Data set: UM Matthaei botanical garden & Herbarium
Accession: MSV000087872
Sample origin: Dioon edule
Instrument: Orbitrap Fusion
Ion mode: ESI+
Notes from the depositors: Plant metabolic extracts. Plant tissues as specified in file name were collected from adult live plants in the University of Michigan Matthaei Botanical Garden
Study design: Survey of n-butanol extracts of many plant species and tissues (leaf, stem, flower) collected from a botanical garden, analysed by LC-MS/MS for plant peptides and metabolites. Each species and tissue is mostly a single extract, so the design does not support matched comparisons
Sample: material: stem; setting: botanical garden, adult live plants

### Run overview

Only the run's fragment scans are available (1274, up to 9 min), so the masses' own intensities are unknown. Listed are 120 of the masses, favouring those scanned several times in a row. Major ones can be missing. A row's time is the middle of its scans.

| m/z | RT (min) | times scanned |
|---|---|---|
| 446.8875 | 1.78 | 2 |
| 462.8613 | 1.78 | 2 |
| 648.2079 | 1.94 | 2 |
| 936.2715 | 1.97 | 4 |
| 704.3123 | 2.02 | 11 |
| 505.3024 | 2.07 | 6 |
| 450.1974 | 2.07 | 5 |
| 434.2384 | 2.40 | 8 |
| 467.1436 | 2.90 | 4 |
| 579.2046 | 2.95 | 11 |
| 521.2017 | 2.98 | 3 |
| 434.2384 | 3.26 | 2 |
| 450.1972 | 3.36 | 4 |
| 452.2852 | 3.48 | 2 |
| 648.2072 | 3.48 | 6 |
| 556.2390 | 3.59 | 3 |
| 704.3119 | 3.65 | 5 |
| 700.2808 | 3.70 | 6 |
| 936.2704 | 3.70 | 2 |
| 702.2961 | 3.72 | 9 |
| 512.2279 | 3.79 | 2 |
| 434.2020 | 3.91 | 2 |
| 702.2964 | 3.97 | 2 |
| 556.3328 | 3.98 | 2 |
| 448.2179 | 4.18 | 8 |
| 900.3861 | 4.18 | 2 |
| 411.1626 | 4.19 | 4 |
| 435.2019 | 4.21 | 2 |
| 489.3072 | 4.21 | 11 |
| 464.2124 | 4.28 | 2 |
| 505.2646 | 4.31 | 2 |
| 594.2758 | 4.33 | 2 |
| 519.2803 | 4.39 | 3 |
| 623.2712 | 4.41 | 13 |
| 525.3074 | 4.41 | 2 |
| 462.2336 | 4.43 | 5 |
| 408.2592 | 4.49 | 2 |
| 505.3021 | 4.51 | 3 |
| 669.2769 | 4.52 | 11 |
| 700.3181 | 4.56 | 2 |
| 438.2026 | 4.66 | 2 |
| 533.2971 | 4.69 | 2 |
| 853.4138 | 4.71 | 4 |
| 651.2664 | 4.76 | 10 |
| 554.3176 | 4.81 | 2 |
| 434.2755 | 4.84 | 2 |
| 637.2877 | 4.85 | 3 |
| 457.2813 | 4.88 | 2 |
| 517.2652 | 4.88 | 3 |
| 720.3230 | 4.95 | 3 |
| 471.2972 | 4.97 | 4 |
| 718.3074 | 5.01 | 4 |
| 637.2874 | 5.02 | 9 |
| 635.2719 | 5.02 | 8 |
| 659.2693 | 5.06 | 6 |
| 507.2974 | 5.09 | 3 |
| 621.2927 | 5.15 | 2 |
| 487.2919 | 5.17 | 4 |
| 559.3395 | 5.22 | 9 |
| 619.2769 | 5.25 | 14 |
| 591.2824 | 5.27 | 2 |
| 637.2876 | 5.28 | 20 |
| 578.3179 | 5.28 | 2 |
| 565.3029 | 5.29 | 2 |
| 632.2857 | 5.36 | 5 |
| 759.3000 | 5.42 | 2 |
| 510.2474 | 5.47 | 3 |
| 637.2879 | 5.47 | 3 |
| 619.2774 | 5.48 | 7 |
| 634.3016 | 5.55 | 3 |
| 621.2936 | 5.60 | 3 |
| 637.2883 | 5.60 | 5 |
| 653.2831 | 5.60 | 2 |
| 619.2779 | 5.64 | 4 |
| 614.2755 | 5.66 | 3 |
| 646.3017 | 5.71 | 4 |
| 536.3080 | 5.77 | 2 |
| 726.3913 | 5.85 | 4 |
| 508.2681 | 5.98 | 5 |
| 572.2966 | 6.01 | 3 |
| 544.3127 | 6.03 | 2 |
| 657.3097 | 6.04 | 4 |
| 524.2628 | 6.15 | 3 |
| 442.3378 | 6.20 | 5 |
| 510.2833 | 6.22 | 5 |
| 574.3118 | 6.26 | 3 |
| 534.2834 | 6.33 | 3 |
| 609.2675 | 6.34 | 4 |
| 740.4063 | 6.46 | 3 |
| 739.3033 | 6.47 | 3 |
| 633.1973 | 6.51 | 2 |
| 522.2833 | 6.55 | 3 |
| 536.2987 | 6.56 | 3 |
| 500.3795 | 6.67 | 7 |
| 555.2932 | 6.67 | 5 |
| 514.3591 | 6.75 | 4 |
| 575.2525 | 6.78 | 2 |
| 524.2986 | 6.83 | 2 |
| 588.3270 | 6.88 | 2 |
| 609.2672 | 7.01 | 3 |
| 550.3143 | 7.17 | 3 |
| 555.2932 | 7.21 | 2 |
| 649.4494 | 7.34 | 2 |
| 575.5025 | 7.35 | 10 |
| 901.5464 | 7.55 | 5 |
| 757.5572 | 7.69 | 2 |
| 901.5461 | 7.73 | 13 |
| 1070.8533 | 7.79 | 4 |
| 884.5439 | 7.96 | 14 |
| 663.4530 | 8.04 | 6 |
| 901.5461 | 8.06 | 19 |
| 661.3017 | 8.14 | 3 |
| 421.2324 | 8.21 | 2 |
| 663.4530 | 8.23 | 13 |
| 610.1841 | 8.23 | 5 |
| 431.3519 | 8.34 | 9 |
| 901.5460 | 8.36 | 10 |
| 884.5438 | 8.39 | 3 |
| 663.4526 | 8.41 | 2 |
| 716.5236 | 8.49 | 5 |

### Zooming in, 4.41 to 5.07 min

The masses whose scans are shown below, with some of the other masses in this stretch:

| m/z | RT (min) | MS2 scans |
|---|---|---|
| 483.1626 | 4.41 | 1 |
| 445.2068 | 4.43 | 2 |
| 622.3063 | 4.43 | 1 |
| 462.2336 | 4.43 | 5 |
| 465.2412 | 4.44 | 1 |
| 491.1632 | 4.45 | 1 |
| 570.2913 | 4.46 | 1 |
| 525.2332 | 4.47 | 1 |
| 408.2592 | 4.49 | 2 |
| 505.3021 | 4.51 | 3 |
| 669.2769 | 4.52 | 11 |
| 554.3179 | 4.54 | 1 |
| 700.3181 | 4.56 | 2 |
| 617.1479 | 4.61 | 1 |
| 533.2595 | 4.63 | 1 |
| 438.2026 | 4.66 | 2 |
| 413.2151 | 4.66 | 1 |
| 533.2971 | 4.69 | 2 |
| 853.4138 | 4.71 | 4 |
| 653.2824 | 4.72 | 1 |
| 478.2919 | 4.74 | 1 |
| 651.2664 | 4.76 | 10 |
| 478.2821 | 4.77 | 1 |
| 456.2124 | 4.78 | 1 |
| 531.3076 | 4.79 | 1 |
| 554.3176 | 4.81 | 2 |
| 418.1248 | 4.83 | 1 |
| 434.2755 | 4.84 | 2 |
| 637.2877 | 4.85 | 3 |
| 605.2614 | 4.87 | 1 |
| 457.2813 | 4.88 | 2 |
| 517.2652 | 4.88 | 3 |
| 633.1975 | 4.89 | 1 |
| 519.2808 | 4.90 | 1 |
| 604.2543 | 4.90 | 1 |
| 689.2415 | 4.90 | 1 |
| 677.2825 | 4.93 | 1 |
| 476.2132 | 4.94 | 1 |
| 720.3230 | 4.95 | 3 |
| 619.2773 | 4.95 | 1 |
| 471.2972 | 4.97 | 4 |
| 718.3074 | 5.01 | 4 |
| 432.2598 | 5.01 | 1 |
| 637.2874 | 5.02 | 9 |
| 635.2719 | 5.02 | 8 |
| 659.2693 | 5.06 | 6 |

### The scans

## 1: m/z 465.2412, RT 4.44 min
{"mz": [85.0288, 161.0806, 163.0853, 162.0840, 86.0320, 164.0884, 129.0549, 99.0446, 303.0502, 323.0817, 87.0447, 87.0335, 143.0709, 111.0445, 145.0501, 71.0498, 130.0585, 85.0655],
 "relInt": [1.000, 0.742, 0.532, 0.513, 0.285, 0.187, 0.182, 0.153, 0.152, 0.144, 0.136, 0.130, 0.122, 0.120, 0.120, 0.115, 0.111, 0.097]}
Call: Low-mass fragments fit 129.0549 C6H9O3+, 111.0445 C6H7O2+, 99.0446 C5H7O2+, 85.0288 C4H5O2+. No formula scored well. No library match.

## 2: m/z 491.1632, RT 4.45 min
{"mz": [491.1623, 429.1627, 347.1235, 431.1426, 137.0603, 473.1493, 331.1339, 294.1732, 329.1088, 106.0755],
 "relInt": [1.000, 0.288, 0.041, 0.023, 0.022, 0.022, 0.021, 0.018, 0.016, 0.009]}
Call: Best ion formula, uncertain: C21H28N2NaO10+. Another ion of the same compound would help confirm this.
Annotated peaks:
  491.1623 = C21H28N2NaO10+ precursor
  431.1426 = C19H24N2NaO8+ (C2H4O2 lost)
  429.1627 = C20H26N2NaO7+ (CH2O3 lost)
  347.1235 = C17H19N2O6+
  331.1339 = C10H23N2O10+
  137.0603 = C8H9O2+

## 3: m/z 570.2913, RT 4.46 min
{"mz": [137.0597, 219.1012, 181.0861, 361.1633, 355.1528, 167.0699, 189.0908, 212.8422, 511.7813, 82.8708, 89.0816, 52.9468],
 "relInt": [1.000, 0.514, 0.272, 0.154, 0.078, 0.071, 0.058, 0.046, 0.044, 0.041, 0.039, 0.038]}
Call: Best ion formula, uncertain: C28H44NO11+. Another ion of the same compound would help confirm this.
Annotated peaks:
  219.1012 = C13H15O3+
  189.0908 = C12H13O2+
  181.0861 = C10H13O3+
  167.0699 = C9H11O3+
  137.0597 = C8H9O2+

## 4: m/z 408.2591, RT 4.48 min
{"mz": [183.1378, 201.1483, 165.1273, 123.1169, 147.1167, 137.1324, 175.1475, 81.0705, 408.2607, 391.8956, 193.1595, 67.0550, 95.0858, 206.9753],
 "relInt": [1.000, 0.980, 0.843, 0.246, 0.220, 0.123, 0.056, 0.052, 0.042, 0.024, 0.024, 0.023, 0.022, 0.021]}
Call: C19H38NO8+; most likely C19H34O8 as [M+NH4]+. No structure assigned.
Annotated peaks:
  408.2607 = C19H38NO8+ precursor
  201.1483 = C11H21O3+
  183.1378 = C11H19O2+
  175.1475 = C13H19+
  165.1273 = C11H17O+
  147.1167 = C11H15+
  137.1324 = C10H17+
  123.1169 = C9H15+
  81.0705 = C6H9+

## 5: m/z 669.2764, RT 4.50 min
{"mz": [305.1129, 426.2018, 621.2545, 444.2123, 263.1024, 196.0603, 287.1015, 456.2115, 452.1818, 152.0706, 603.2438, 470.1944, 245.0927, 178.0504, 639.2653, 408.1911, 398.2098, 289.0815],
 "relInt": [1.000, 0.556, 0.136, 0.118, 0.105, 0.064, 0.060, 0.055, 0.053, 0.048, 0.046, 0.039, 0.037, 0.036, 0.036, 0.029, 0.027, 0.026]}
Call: Best ion formula, uncertain: C33H41N4O11+. Another ion of the same compound would help confirm this.
Annotated peaks:
  621.2545 = C32H37N4O9+ (CH4O2 lost)
  603.2438 = C32H35N4O8+
  452.1818 = C24H26N3O6+
  444.2123 = C23H30N3O6+
  426.2018 = C23H28N3O5+
  305.1129 = C15H17N2O5+
  263.1024 = C13H15N2O4+
  196.0603 = C9H10NO4+
  152.0706 = C8H10NO2+

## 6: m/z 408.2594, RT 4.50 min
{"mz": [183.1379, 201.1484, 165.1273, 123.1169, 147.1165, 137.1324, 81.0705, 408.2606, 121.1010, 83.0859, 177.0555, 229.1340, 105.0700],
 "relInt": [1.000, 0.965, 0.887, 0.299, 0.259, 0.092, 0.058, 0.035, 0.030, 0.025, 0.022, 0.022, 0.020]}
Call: C19H38NO8+; most likely C19H34O8 as [M+NH4]+. No structure assigned.
Annotated peaks:
  408.2606 = C19H38NO8+ precursor
  201.1484 = C11H21O3+
  183.1379 = C11H19O2+
  165.1273 = C11H17O+
  147.1165 = C11H15+
  137.1324 = C10H17+
  123.1169 = C9H15+
  81.0705 = C6H9+

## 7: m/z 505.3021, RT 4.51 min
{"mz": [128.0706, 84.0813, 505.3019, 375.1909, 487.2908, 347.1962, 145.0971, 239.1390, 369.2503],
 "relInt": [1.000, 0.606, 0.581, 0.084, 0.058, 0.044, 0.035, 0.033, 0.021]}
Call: C26H41N4O6+; most likely C26H40N4O6 as [M+H]+. No structure assigned. This scan alone may not settle the call.
Annotated peaks:
  505.3019 = C26H41N4O6+ precursor
  487.2908 = C26H39N4O5+ (H2O lost)
  375.1909 = C20H27N2O5+
  347.1962 = C19H27N2O4+
  128.0706 = C6H10NO2+
  84.0813 = C5H10N+

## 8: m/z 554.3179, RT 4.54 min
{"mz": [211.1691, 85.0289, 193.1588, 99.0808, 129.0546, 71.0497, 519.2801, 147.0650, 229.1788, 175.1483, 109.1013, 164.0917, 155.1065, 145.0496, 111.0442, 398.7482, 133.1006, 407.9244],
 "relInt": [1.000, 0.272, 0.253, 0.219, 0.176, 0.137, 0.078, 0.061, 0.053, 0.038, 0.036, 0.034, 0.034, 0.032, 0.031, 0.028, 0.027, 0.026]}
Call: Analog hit: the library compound | CC1CCC2(O1)C(C)(C)CC(OC1OC(COC3OCC(O)(CO)C3O)C(O)C(O)C1O)CC2(C)O | [M+NH4]+ | delta +14.0157 | +CH2. That gives C25H44O12 ([M+NH4]+). The scaffold is a hypothesis.
Annotated peaks:
  519.2801 = C25H43O11+ (H2O + NH3 lost)
  211.1691 = C13H23O2+
  193.1588 = C13H21O+
  175.1483 = C13H19+
  164.0917 = C6H14NO4+
  155.1065 = C9H15O2+
  147.0650 = C6H11O4+
  145.0496 = C6H9O4+
  133.1006 = C10H13+
  129.0546 = C6H9O3+
  111.0442 = C6H7O2+
  109.1013 = C8H13+
  99.0808 = C6H11O+
  85.0289 = C4H5O2+
  71.0497 = C4H7O+

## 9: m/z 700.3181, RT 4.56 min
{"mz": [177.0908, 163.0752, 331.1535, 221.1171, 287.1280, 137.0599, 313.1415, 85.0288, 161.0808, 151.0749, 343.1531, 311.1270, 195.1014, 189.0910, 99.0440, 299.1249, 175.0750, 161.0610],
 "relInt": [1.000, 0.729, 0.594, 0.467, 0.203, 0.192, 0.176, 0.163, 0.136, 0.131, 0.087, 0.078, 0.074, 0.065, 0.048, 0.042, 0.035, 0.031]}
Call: C33H50NO15+; most likely C33H46O15 as [M+NH4]+. No structure assigned. Likely class: 2-arylbenzofuran flavonoids.
Annotated peaks:
  343.1531 = C20H23O5+
  331.1535 = C19H23O5+
  311.1270 = C19H19O4+
  287.1280 = C17H19O4+
  221.1171 = C13H17O3+
  195.1014 = C11H15O3+
  189.0910 = C12H13O2+
  177.0908 = C11H13O2+
  163.0752 = C10H11O2+
  161.0808 = C7H13O4+
  151.0749 = C9H11O2+
  137.0599 = C8H9O2+
  99.0440 = C5H7O2+
  85.0288 = C4H5O2+

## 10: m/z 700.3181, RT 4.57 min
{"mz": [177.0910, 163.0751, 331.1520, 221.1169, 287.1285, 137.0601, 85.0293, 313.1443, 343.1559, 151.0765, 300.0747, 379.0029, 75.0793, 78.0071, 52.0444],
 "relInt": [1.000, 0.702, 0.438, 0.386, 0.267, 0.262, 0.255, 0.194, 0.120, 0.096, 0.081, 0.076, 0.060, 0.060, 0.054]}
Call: C33H50NO15+; most likely C33H46O15 as [M+NH4]+. No structure assigned. Likely class: 2-arylbenzofuran flavonoids.
Annotated peaks:
  343.1559 = C23H21NO2+•
  313.1443 = C19H21O4+
  287.1285 = C17H19O4+
  221.1169 = C13H17O3+
  177.0910 = C11H13O2+
  163.0751 = C10H11O2+
  137.0601 = C8H9O2+
  85.0293 = C4H5O2+

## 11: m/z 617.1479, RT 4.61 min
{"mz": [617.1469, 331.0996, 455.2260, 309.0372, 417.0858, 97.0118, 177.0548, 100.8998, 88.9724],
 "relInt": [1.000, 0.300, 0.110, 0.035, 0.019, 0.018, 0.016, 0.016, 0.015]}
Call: [M+Na]+ of C27H30O15; probably kaempferol-3-O-rutinoside, CC1OC(OCC2OC(Oc3c(-c4ccc(O)cc4)oc4cc(O)cc(O)c4c3=O)C(O)C(O)C2O)C(O)C(O)C1O or a near isomer. Likely class: Flavonoids.
Annotated peaks:
  617.1469 = C27H30NaO15+ precursor
  417.0858 = C11H22NaO15+
  331.0996 = C12H20NaO9+
  309.0372 = C15H10NaO6+
  177.0548 = C10H9O3+

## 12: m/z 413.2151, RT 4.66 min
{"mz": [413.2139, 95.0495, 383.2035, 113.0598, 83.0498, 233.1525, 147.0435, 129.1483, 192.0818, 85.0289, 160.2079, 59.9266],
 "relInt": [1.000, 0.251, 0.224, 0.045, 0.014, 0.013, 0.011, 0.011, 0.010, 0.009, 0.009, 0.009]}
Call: Best ion formula, uncertain: C19H34NaO8+. Another ion of the same compound would help confirm this.
Annotated peaks:
  413.2139 = C19H34NaO8+ precursor
  383.2035 = C18H32NaO7+ (CH2O lost)
  147.0435 = C9H7O2+
  113.0598 = C6H9O2+
  95.0495 = C6H7O+
  83.0498 = C5H7O+

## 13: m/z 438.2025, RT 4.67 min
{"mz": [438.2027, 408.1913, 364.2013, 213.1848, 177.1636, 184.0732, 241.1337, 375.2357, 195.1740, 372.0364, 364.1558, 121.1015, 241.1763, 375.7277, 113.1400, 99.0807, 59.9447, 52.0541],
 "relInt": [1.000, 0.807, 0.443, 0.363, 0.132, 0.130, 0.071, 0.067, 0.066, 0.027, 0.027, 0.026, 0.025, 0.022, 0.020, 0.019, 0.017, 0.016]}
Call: Best ion formula, uncertain: C24H28N3O5+.
Annotated peaks:
  438.2027 = C24H28N3O5+ precursor
  408.1913 = C23H26N3O4+ (CH2O lost)
  364.2013 = C22H26N3O2+ (C2H2O3 lost)
  241.1337 = C15H17N2O+
  177.1636 = C13H21+

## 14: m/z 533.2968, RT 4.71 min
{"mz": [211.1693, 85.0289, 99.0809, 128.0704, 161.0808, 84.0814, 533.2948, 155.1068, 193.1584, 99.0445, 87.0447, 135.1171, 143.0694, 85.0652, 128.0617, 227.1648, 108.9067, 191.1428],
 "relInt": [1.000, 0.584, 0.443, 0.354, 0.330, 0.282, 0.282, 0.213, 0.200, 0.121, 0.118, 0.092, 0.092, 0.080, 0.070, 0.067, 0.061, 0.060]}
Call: Low-mass fragments fit 161.0808 C7H13O4+, 155.1068 C9H15O2+, 135.1171 C10H15+, 128.0704 C6H10NO2+, 99.0809 C6H11O+, 99.0445 C5H7O2+, 85.0652 C5H9O+, 85.0289 C4H5O2+. Tentative formulas, best first: C27H41N4O7+, score 0.14. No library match.

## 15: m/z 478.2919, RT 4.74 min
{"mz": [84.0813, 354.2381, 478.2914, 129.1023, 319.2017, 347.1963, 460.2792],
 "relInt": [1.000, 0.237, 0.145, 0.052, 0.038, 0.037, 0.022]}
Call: Low-mass fragments fit 129.1023 C6H13N2O+, 84.0813 C5H10N+. Tentative formulas, best first: C25H40N3O6+, score 0.26. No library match.

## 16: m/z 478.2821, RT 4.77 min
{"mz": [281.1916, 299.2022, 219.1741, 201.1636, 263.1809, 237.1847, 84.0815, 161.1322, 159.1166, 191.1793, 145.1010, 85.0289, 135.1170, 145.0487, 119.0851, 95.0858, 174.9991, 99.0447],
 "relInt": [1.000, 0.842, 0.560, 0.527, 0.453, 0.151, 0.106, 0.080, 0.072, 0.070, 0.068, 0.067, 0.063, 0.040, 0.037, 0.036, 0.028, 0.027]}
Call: Low-mass fragments fit 161.1322 C12H17+, 159.1166 C12H15+, 145.1010 C11H13+, 135.1170 C10H15+, 85.0289 C4H5O2+. No formula scored well. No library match.

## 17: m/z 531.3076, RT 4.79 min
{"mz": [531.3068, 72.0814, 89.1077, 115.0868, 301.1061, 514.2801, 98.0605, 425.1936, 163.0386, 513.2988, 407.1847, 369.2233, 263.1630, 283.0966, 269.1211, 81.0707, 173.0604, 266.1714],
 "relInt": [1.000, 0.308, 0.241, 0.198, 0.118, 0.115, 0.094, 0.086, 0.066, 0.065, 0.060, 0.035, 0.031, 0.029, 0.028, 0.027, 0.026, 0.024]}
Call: Low-mass fragments fit 115.0868 C5H11N2O+, 98.0605 C5H8NO+, 89.1077 C4H13N2+. No formula scored well. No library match.

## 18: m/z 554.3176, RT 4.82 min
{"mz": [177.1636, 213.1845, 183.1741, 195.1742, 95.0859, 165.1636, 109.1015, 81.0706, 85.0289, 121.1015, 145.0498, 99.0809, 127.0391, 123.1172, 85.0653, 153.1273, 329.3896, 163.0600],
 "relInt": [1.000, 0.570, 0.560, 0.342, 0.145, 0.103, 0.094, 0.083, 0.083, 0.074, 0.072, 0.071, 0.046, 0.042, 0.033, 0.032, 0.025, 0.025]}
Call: C25H48NO12+; most likely C25H44O12 as [M+NH4]+. No structure assigned.
Annotated peaks:
  213.1845 = C13H25O2+
  195.1742 = C13H23O+
  183.1741 = C12H23O+
  177.1636 = C13H21+
  165.1636 = C12H21+
  145.0498 = C6H9O4+
  127.0391 = C6H7O3+
  123.1172 = C9H15+
  121.1015 = C9H13+
  109.1015 = C8H13+
  99.0809 = C6H11O+
  95.0859 = C7H11+
  85.0289 = C4H5O2+
  81.0706 = C6H9+

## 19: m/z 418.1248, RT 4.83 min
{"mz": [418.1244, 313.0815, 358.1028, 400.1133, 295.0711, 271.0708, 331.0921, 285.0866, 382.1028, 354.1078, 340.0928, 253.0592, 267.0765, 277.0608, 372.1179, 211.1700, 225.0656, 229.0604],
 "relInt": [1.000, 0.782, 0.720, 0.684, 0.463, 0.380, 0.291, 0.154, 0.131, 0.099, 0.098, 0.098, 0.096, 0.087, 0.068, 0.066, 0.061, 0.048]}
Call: Ion C19H20N3O8+; neutral C19H19N3O8, RDBE 12; structure open.
Annotated peaks:
  418.1244 = C19H20N3O8+ precursor
  400.1133 = C19H18N3O7+ (H2O lost)
  382.1028 = C19H16N3O6+ (2 H2O lost)
  358.1028 = C17H16N3O6+ (C2H4O2 lost)
  354.1078 = C18H16N3O5+ (CH2O2 + H2O lost)
  340.0928 = C17H14N3O5+ (C2H6O3 lost)
  331.0921 = C16H15N2O6+ (C3H5NO2 lost)
  313.0815 = C16H13N2O5+
  295.0711 = C16H11N2O4+
  285.0866 = C15H13N2O4+
  277.0608 = C16H9N2O3+
  271.0708 = C14H11N2O4+
  267.0765 = C15H11N2O3+
  253.0592 = C11H11NO6+•
  229.0604 = C12H9N2O3+
  225.0656 = C13H9N2O2+

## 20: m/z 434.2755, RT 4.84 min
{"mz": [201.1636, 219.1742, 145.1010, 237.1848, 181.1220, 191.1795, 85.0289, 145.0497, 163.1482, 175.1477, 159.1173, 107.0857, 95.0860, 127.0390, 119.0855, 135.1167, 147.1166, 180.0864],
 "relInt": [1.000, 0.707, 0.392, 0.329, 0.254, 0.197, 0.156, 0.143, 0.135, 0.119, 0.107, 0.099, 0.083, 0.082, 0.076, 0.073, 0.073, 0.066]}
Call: C21H40NO8+; most likely C21H36O8 as [M+NH4]+. No structure assigned. Likely class: Prenol lipids.
Annotated peaks:
  237.1848 = C15H25O2+
  219.1742 = C15H23O+
  201.1636 = C15H21+
  191.1795 = C14H23+
  181.1220 = C11H17O2+
  180.0864 = C6H14NO5+
  175.1477 = C13H19+
  163.1482 = C12H19+
  159.1173 = C12H15+
  147.1166 = C11H15+
  145.1010 = C11H13+
  145.0497 = C6H9O4+
  135.1167 = C10H15+
  127.0390 = C6H7O3+
  119.0855 = C9H11+
  107.0857 = C8H11+
  95.0860 = C7H11+
  85.0289 = C4H5O2+

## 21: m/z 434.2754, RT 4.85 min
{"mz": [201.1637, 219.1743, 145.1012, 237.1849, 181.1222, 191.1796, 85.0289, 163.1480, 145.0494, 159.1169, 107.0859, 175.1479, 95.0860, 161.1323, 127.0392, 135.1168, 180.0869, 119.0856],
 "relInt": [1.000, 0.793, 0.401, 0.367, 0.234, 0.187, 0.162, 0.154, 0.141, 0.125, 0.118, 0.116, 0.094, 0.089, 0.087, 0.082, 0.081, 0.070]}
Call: C21H40NO8+; most likely C21H36O8 as [M+NH4]+. No structure assigned. Likely class: Prenol lipids.
Annotated peaks:
  237.1849 = C15H25O2+
  219.1743 = C15H23O+
  201.1637 = C15H21+
  191.1796 = C14H23+
  181.1222 = C11H17O2+
  180.0869 = C6H14NO5+
  175.1479 = C13H19+
  163.1480 = C12H19+
  161.1323 = C12H17+
  159.1169 = C12H15+
  145.1012 = C11H13+
  145.0494 = C6H9O4+
  135.1168 = C10H15+
  127.0392 = C6H7O3+
  119.0856 = C9H11+
  107.0859 = C8H11+
  95.0860 = C7H11+
  85.0289 = C4H5O2+

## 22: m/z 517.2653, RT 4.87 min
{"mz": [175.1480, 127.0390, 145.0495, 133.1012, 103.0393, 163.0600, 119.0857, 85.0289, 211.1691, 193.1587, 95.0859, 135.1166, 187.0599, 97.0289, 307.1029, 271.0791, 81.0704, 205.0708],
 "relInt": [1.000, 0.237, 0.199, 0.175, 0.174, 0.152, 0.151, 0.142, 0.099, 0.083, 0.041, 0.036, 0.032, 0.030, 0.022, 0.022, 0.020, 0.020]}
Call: Composition C25H41O11+; not identified further.
Annotated peaks:
  211.1691 = C13H23O2+
  193.1587 = C13H21O+
  175.1480 = C13H19+
  163.0600 = C6H11O5+
  145.0495 = C6H9O4+
  133.1012 = C10H13+
  127.0390 = C6H7O3+
  119.0857 = C9H11+
  103.0393 = C4H7O3+
  95.0859 = C7H11+
  85.0289 = C4H5O2+

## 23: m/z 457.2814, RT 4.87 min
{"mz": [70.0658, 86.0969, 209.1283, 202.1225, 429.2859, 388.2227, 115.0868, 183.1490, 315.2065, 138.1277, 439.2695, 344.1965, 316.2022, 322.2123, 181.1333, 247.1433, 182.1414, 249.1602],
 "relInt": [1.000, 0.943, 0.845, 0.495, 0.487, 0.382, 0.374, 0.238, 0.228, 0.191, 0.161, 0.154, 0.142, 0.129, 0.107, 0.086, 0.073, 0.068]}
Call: C25H37N4O4+; most likely C25H36N4O4 as [M+H]+. No structure assigned. Likely class: Carboxylic acids and derivatives.
Annotated peaks:
  439.2695 = C25H35N4O3+ (H2O lost)
  429.2859 = C24H37N4O3+ (CO lost)
  388.2227 = C21H30N3O4+ (C4H7N lost)
  344.1965 = C19H26N3O3+
  322.2123 = C17H28N3O3+
  316.2022 = C18H26N3O2+
  315.2065 = C19H27N2O2+
  249.1602 = C14H21N2O2+
  247.1433 = C14H19N2O2+
  209.1283 = C11H17N2O2+
  202.1225 = C13H16NO+
  183.1490 = C10H19N2O+
  181.1333 = C10H17N2O+
  138.1277 = C9H16N+
  115.0868 = C5H11N2O+
  86.0969 = C5H12N+
  70.0658 = C4H8N+

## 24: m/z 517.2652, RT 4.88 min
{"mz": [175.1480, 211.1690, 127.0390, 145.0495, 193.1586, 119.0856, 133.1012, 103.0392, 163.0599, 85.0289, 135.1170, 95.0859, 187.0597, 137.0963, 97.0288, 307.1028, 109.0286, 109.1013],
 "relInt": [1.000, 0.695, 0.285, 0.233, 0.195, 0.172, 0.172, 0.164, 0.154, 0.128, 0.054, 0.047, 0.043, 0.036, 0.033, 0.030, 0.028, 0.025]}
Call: Composition C25H41O11+; not identified further.
Annotated peaks:
  211.1690 = C13H23O2+
  193.1586 = C13H21O+
  187.0597 = C8H11O5+
  175.1480 = C13H19+
  163.0599 = C6H11O5+
  145.0495 = C6H9O4+
  135.1170 = C10H15+
  133.1012 = C10H13+
  127.0390 = C6H7O3+
  119.0856 = C9H11+
  103.0392 = C4H7O3+
  95.0859 = C7H11+
  85.0289 = C4H5O2+

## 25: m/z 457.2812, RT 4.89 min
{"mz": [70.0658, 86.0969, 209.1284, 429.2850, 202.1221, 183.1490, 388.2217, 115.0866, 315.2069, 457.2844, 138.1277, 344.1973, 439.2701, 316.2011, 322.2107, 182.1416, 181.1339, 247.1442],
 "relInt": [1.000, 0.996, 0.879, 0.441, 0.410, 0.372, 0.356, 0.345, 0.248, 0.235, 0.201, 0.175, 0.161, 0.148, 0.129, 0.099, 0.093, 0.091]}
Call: C25H37N4O4+; most likely C25H36N4O4 as [M+H]+. No structure assigned. Likely class: Carboxylic acids and derivatives.
Annotated peaks:
  457.2844 = C25H37N4O4+ precursor
  439.2701 = C25H35N4O3+ (H2O lost)
  429.2850 = C24H37N4O3+ (CO lost)
  344.1973 = C19H26N3O3+
  316.2011 = C18H26N3O2+
  315.2069 = C19H27N2O2+
  247.1442 = C14H19N2O2+
  209.1284 = C11H17N2O2+
  202.1221 = C13H16NO+
  183.1490 = C10H19N2O+
  181.1339 = C10H17N2O+
  138.1277 = C9H16N+
  115.0866 = C5H11N2O+
  86.0969 = C5H12N+
  70.0658 = C4H8N+

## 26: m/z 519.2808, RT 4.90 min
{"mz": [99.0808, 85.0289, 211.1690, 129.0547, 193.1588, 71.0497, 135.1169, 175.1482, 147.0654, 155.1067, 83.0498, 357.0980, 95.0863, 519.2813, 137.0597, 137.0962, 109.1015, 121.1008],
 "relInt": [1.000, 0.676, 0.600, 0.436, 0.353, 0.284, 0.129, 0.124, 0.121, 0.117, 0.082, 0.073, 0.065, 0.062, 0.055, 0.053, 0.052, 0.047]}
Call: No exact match. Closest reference: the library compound, CC1CCC2(O1)C(C)(C)CC(OC1OC(COC3OCC(O)(CO)C3O)C(O)C(O)C1O)CC2(C)O ([M+H-H2O]+ 505.2643), shifted by +14.0157 (+CH2). That gives C25H43O11+. The formula is firmer than the structure.
Annotated peaks:
  519.2813 = C25H43O11+ precursor
  211.1690 = C13H23O2+
  193.1588 = C13H21O+
  175.1482 = C13H19+
  155.1067 = C9H15O2+
  147.0654 = C6H11O4+
  137.0962 = C9H13O+
  135.1169 = C10H15+
  129.0547 = C6H9O3+
  121.1008 = C9H13+
  109.1015 = C8H13+
  99.0808 = C6H11O+
  95.0863 = C7H11+
  85.0289 = C4H5O2+
  83.0498 = C5H7O+
  71.0497 = C4H7O+

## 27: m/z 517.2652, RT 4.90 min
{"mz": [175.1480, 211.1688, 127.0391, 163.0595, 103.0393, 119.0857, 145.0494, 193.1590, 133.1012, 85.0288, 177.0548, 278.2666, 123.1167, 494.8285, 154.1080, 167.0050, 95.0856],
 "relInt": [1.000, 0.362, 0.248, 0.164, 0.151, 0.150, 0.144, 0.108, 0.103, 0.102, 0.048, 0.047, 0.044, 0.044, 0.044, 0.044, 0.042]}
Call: Composition C25H41O11+; not identified further.
Annotated peaks:
  211.1688 = C13H23O2+
  193.1590 = C13H21O+
  177.0548 = C10H9O3+
  175.1480 = C13H19+
  163.0595 = C6H11O5+
  145.0494 = C6H9O4+
  133.1012 = C10H13+
  127.0391 = C6H7O3+
  123.1167 = C9H15+
  119.0857 = C9H11+
  103.0393 = C4H7O3+
  95.0856 = C7H11+
  85.0288 = C4H5O2+

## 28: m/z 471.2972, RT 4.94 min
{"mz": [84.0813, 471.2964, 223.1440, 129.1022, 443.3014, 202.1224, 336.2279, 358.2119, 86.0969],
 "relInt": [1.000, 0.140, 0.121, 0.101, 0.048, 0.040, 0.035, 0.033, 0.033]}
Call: Tentatively Ceanothine C, CC(C)CC1NC(=O)C(NC(=O)C2CCCN2C)C(C(C)C)Oc2ccc(cc2)C=CNC1=O or a related isomer (C26H38N4O4, [M+H]+).
Annotated peaks:
  471.2964 = C26H39N4O4+ precursor
  443.3014 = C25H39N4O3+ (CO lost)
  223.1440 = C12H19N2O2+
  129.1022 = C6H13N2O+
  84.0813 = C5H10N+
Possible structures for C26H38N4O4 [M+H]+ (probability):
  Ceanothine C, CC(C)CC1NC(=O)C(NC(=O)C2CCCN2C)C(C(C)C)Oc2ccc(cc2)C=CNC1=O, p=41%
  CCC(C)C1NC(=O)C(NC(=O)C2CCCN2C)C(C(C)C)Oc2ccc(cc2)C=CNC1=O (in silico), p=7%
  CCCCC1NC(=O)C(NC(=O)C2CCCN2C)C(C(C)C)Oc2ccc(cc2)C=CNC1=O, p=6%
  CCC1(C)Oc2ccc(cc2)C=CNC(=O)C(CC(C)C)NC(=O)C1NC(=O)C1CCCN1C, p=5%
  something else, p=41%

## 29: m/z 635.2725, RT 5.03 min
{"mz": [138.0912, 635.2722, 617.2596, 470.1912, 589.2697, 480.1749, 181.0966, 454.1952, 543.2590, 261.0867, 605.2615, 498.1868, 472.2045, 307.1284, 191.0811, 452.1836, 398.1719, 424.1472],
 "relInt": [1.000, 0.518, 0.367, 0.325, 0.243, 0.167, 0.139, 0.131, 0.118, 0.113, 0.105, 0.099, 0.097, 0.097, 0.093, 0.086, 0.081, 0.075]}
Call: C33H39N4O9+; most likely C33H38N4O9 as [M+H]+. No structure assigned. Likely class: Tetrapyrroles and derivatives.
Annotated peaks:
  635.2722 = C33H39N4O9+ precursor
  617.2596 = C33H37N4O8+ (H2O lost)
  605.2615 = C32H37N4O8+ (CH2O lost)
  498.1868 = C25H28N3O8+
  470.1912 = C24H28N3O7+
  454.1952 = C21H30N2O9+•
  398.1719 = C21H24N3O5+
  307.1284 = C15H19N2O5+
  261.0867 = C13H13N2O4+
  191.0811 = C10H11N2O2+
  181.0966 = C9H13N2O2+
  138.0912 = C8H12NO+

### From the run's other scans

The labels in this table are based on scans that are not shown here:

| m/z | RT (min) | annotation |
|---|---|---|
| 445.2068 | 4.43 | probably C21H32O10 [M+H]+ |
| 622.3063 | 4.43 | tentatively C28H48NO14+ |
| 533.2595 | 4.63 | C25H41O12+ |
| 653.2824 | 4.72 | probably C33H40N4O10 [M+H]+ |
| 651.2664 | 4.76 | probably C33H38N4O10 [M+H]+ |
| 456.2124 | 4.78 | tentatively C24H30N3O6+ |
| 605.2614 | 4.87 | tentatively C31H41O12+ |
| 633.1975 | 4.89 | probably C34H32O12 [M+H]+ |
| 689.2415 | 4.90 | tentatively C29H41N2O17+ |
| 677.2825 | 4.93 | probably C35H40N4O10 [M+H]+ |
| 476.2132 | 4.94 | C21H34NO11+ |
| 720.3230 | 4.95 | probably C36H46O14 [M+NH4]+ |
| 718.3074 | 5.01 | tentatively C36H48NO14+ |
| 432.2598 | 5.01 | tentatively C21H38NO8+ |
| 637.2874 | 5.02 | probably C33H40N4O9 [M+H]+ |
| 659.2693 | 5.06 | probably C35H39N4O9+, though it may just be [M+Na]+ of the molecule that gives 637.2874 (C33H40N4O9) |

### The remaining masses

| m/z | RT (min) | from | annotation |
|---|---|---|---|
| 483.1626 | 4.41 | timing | probably [M+K]+ of the molecule that gives 445.2068 (C21H32O10) |
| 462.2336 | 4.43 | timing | probably [M+NH4]+ of the molecule that gives 445.2068 (C21H32O10) |
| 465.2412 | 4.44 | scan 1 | unknown |
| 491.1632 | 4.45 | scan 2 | tentatively C21H28N2NaO10+ |
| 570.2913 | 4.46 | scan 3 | tentatively C28H44NO11+ |
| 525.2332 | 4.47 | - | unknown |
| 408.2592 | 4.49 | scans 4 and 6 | probably C19H34O8 [M+NH4]+ |
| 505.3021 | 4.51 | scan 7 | probably C26H40N4O6 [M+H]+ |
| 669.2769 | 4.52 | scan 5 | tentatively C33H41N4O11+ |
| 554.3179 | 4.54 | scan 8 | probably C25H44O12 [M+NH4]+ |
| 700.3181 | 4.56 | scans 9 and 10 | probably C33H46O15 [M+NH4]+ |
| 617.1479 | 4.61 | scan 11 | likely kaempferol-3-O-rutinoside or an isomer, C27H30O15 [M+Na]+ |
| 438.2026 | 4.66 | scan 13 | tentatively C24H28N3O5+ |
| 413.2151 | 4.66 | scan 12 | tentatively C19H34NaO8+ |
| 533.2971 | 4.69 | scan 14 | unknown |
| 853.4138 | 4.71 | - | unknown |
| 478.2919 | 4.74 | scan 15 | unknown |
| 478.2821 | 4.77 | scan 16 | unknown |
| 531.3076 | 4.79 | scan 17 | unknown |
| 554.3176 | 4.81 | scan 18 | probably C25H44O12 [M+NH4]+ |
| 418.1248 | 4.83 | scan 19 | C19H20N3O8+ |
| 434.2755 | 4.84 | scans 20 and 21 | probably C21H36O8 [M+NH4]+ |
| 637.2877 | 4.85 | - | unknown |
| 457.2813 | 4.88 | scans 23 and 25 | probably C25H36N4O4 [M+H]+ |
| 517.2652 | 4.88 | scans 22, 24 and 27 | C25H41O11+ |
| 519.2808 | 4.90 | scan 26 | C25H43O11+ |
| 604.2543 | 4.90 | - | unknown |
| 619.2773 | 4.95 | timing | probably [M+H-H2O]+ of the molecule that gives 637.2874 (C33H40N4O9) |
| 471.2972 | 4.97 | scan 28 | tentatively Ceanothine C or an isomer, C26H38N4O4 [M+H]+ |
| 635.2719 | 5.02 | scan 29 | probably C33H38N4O9 [M+H]+ |

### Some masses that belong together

- At 4.43 min, 3 masses probably come from one molecule, C21H32O10: 445.2068 [M+H]+, 462.2336 [M+NH4]+ and 483.1626 [M+K]+.
- At 5.02 min, 2 masses probably come from one molecule, C33H40N4O9: 637.2874 [M+H]+ and 619.2773 [M+H-H2O]+.